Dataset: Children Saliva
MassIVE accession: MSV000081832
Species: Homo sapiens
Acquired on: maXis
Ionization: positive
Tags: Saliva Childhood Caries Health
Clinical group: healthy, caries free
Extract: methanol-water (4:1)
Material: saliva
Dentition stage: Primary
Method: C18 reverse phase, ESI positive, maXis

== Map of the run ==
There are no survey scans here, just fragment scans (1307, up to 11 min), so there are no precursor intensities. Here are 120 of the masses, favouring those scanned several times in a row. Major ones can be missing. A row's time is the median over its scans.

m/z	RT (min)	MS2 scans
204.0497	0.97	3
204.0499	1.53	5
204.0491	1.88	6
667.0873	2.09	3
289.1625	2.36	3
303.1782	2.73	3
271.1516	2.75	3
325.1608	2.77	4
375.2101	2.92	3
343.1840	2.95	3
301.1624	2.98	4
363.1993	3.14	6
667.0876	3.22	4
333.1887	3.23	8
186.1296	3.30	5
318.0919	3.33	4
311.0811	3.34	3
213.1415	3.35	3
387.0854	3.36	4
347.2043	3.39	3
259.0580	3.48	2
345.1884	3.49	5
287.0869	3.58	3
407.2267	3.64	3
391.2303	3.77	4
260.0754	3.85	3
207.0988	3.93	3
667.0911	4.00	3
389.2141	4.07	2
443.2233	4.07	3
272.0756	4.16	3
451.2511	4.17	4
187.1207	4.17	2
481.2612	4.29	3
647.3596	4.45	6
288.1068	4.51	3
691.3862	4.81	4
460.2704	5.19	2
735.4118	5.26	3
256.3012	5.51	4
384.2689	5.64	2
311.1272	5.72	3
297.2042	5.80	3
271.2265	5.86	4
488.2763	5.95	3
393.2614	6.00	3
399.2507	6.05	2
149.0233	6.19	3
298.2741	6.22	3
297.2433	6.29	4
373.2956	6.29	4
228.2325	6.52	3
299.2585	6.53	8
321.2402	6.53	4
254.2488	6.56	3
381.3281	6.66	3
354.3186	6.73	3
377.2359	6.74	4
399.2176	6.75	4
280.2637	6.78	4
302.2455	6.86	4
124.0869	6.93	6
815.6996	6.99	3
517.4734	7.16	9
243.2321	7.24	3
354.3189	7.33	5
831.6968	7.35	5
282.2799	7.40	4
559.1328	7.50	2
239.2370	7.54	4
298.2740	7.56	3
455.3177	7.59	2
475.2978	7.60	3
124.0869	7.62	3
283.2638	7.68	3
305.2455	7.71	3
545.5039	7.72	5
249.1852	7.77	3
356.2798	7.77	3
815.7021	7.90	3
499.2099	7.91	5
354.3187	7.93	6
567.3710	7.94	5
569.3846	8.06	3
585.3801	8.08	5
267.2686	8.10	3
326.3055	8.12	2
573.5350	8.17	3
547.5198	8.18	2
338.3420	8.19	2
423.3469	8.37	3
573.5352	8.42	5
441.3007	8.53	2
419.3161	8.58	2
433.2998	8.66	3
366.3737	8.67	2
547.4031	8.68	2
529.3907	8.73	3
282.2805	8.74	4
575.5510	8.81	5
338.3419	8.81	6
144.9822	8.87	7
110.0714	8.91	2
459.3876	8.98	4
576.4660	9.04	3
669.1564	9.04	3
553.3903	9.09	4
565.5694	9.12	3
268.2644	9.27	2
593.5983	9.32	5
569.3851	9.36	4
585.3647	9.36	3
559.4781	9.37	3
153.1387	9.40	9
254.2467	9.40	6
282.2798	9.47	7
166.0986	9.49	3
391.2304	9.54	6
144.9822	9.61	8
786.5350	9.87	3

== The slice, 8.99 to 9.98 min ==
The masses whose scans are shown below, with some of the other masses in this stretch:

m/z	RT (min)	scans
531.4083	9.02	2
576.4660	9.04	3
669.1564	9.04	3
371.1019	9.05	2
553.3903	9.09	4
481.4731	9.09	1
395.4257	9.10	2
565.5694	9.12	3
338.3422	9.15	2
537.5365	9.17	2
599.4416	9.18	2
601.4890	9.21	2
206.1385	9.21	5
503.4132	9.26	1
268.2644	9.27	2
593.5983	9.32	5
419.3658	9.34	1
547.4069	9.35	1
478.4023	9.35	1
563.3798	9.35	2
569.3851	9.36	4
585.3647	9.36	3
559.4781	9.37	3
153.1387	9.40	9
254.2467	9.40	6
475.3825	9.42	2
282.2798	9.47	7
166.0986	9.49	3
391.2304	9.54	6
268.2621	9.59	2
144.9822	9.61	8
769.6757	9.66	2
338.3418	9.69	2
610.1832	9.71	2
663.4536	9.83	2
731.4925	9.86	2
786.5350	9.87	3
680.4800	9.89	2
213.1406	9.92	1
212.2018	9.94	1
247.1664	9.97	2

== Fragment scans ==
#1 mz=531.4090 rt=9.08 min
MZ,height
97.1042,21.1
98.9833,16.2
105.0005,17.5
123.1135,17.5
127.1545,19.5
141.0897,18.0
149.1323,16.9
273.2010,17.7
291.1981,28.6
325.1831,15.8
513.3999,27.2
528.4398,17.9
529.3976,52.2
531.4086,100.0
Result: Tentative composition C30H59O5S+.

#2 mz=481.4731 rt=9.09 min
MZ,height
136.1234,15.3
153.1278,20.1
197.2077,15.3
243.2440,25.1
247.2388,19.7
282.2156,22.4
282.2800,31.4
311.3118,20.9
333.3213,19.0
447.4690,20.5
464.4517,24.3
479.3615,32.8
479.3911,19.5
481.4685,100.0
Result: Fragments with one fitting formula: 153.1278 C10H17O+. No confident formula. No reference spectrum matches.

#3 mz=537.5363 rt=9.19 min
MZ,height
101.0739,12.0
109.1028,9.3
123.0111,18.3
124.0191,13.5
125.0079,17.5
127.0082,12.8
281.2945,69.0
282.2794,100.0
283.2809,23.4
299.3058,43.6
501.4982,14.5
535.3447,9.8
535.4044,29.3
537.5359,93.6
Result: C34H69N2O2+; most likely C34H68N2O2 as [M+H]+. No structure assigned. (p = 0.72).
Peaks: 537.5359 = C34H69N2O2+ (precursor) | 299.3058 = C18H39N2O+ | 282.2794 = C18H36NO+ | 281.2945 = C18H37N2+
Ranked candidates for C34H68N2O2 [M+H]+: 0.34 N-[2-(hexadecanoylamino)ethyl]hexadecanamide, CCCCCCCCCCCCCCCC(=O)NCCNC(=O)CCCCCCCCCCCCCCC | 0.07 2-hexyl-N-[2-(2-hexyldecanoylamino)ethyl]decanamide, CCCCCCCCC(CCCCCC)C(=O)NCCNC(=O)C(CCCCCC)CCCCCCCC | 0.59 other

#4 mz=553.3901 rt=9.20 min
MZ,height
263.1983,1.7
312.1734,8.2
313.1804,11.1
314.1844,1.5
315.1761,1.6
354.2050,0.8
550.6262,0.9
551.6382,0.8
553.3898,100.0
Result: Tentative composition C30H58NaO5S+. (p = 0.71).
Peaks: 553.3898 = C30H58NaO5S+ (precursor) | 313.1804 = C15H30NaO3S+ | 263.1983 = C15H28NaO2+
Ranked candidates for C30H58O5S [M+Na]+: 0.37 Didodecyl 3,3'-sulphinylbispropionate, CCCCCCCCCCCCOC(=O)CC[S+]([O-])CCC(=O)OCCCCCCCCCCCC | 0.63 other

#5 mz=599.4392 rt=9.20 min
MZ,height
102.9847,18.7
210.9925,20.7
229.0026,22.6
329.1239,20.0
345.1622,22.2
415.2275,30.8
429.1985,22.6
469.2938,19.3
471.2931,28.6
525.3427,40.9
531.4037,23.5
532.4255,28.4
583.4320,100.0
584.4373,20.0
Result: No confident formula. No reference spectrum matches.

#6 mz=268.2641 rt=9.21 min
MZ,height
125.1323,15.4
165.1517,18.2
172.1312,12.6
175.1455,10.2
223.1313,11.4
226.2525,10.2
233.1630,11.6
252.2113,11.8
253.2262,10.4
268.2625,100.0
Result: Tentative composition C17H34NO+.

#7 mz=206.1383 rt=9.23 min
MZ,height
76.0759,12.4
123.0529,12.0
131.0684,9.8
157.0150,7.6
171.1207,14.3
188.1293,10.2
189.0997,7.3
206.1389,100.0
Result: Tentative composition C9H20NO4+.

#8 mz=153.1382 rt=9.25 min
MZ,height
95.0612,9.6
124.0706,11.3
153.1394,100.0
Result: Tentative composition C9H17N2+. A better scan would help confirm this.

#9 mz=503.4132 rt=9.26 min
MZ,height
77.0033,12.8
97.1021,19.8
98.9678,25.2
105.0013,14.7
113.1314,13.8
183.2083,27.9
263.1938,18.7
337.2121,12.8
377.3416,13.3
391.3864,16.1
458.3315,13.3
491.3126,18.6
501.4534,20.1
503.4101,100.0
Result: Fragments with one fitting formula: 113.1314 C8H17+, 97.1021 C7H13+. No confident formula. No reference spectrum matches.

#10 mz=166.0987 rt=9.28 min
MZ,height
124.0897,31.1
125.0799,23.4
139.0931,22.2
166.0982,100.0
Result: Tentative composition C8H12N3O+. A better scan would help confirm this.

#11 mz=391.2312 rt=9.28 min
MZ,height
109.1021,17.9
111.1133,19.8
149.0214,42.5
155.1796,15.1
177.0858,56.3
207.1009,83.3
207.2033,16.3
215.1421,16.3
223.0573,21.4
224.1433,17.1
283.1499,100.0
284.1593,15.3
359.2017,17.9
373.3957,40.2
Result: [M+H]+ of C15H30N6O6, probably Hexa(methoxymethyl)melamine, COCN(COC)c1nc(N(COC)COC)nc(N(COC)COC)n1. (p = 0.80).
Peaks: 359.2017 = C14H27N6O5+ (CH4O lost) | 284.1593 = C13H22N3O4+ | 155.1796 = C11H23+ | 109.1021 = C8H13+
Ranked candidates for C15H30N6O6 [M+H]+: 0.80 Hexa(methoxymethyl)melamine, COCN(COC)c1nc(N(COC)COC)nc(N(COC)COC)n1 | 0.03 COCN(Cc1nc(N(COC)COC)nc(N(COC)COC)n1)OC | 0.17 other

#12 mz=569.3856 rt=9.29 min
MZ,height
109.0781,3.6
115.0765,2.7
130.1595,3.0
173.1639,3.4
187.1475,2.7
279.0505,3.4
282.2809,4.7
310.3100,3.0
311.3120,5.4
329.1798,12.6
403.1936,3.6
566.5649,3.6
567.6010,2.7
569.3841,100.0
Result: Tentative composition C30H58NaO6S+. This ion alone may not settle the call.

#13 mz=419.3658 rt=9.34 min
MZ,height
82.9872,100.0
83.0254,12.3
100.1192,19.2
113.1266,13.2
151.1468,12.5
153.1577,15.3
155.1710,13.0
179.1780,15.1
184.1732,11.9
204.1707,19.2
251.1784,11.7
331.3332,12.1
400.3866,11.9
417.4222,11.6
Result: Tentative composition C24H52O3P+. A better scan would help confirm this. Some main peaks are unassigned, so the spectrum may be mixed.

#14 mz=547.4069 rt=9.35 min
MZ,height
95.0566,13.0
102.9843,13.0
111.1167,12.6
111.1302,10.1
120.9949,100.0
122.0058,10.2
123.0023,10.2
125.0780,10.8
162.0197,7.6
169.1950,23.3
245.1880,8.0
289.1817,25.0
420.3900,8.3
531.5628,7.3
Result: Tentative composition C30H59O6S+. A better scan would help confirm this. (p = 0.81).
Peaks: 289.1817 = C15H29O3S+ | 169.1950 = C12H25+ | 120.9949 = C3H5O3S+ | 111.1167 = C8H15+ | 102.9843 = C3H3O2S+
Ranked candidates for C30H58O6S [M+H]+: 0.33 Propanoic acid, 3,3'-sulfonylbis-, didodecyl ester, CCCCCCCCCCCCOC(=O)CCS(=O)(=O)CCC(=O)OCCCCCCCCCCCC | 0.67 other

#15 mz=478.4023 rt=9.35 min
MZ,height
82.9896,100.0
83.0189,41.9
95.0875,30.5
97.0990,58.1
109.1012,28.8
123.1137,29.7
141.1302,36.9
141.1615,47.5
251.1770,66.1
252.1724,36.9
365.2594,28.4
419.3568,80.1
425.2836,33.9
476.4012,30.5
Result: Tentative composition C26H57NO4P+. Some main peaks are unassigned, so the spectrum may be mixed.

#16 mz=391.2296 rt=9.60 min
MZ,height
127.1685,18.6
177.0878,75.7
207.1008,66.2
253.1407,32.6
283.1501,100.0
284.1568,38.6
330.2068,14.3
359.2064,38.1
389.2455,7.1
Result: Formula C15H30N6O6, ion [M+H]+. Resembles Hexa(methoxymethyl)melamine (COCN(COC)c1nc(N(COC)COC)nc(N(COC)COC)n1) but not peak for peak; possibly an isomer.
Peaks: 253.1407 = C9H21N2O6+

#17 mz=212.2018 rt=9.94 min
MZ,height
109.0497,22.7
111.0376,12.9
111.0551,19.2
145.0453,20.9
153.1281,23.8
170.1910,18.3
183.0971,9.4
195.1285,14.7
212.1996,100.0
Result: Tentative composition C13H26NO+. A better scan would help confirm this.

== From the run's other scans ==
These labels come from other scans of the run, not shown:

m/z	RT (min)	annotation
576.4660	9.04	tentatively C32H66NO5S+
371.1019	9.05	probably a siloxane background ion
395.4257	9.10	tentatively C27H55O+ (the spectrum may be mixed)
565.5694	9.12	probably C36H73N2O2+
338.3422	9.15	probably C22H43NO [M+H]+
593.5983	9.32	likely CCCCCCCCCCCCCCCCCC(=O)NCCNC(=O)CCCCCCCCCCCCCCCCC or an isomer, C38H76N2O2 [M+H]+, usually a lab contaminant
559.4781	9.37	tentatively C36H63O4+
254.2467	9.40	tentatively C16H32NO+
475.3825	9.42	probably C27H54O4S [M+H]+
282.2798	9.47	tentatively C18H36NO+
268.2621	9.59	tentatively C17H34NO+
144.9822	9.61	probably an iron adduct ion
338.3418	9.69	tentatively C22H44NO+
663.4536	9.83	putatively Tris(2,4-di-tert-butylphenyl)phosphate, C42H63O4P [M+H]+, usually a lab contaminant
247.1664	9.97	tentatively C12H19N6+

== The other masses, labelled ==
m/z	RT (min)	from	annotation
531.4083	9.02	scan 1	tentatively C30H59O5S+
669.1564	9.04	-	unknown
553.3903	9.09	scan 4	tentatively C30H58NaO5S+
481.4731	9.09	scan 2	unknown
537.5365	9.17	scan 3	probably C34H68N2O2 [M+H]+
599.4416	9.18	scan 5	unknown
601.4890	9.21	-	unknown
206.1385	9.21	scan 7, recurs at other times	tentatively C9H20NO4+ (perhaps background, or a peak's tail)
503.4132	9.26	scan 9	unknown
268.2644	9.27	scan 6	tentatively C17H34NO+
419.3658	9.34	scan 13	tentatively C24H52O3P+ (the spectrum may be mixed)
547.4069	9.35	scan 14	tentatively C30H59O6S+
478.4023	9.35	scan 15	tentatively C26H57NO4P+ (the spectrum may be mixed)
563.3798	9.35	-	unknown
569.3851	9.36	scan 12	tentatively C30H58NaO6S+
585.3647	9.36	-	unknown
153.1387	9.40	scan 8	tentatively C9H17N2+
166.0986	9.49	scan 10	tentatively C8H12N3O+
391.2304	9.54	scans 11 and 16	likely Hexa(methoxymethyl)melamine, C15H30N6O6 [M+H]+, usually a lab contaminant
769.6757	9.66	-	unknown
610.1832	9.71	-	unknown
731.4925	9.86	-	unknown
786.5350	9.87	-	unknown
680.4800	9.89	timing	probably [M+NH4]+ of the molecule that gives 663.4536 (putatively Tris(2,4-di-tert-butylphenyl)phosphate), usually a lab contaminant
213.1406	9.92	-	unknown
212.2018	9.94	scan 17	tentatively C13H26NO+

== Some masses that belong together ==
- At 9.83 min, 2 masses probably come from one molecule, putatively Tris(2,4-di-tert-butylphenyl)phosphate (C42H63O4P), usually a lab contaminant: 663.4536 [M+H]+ and 680.4800 [M+NH4]+.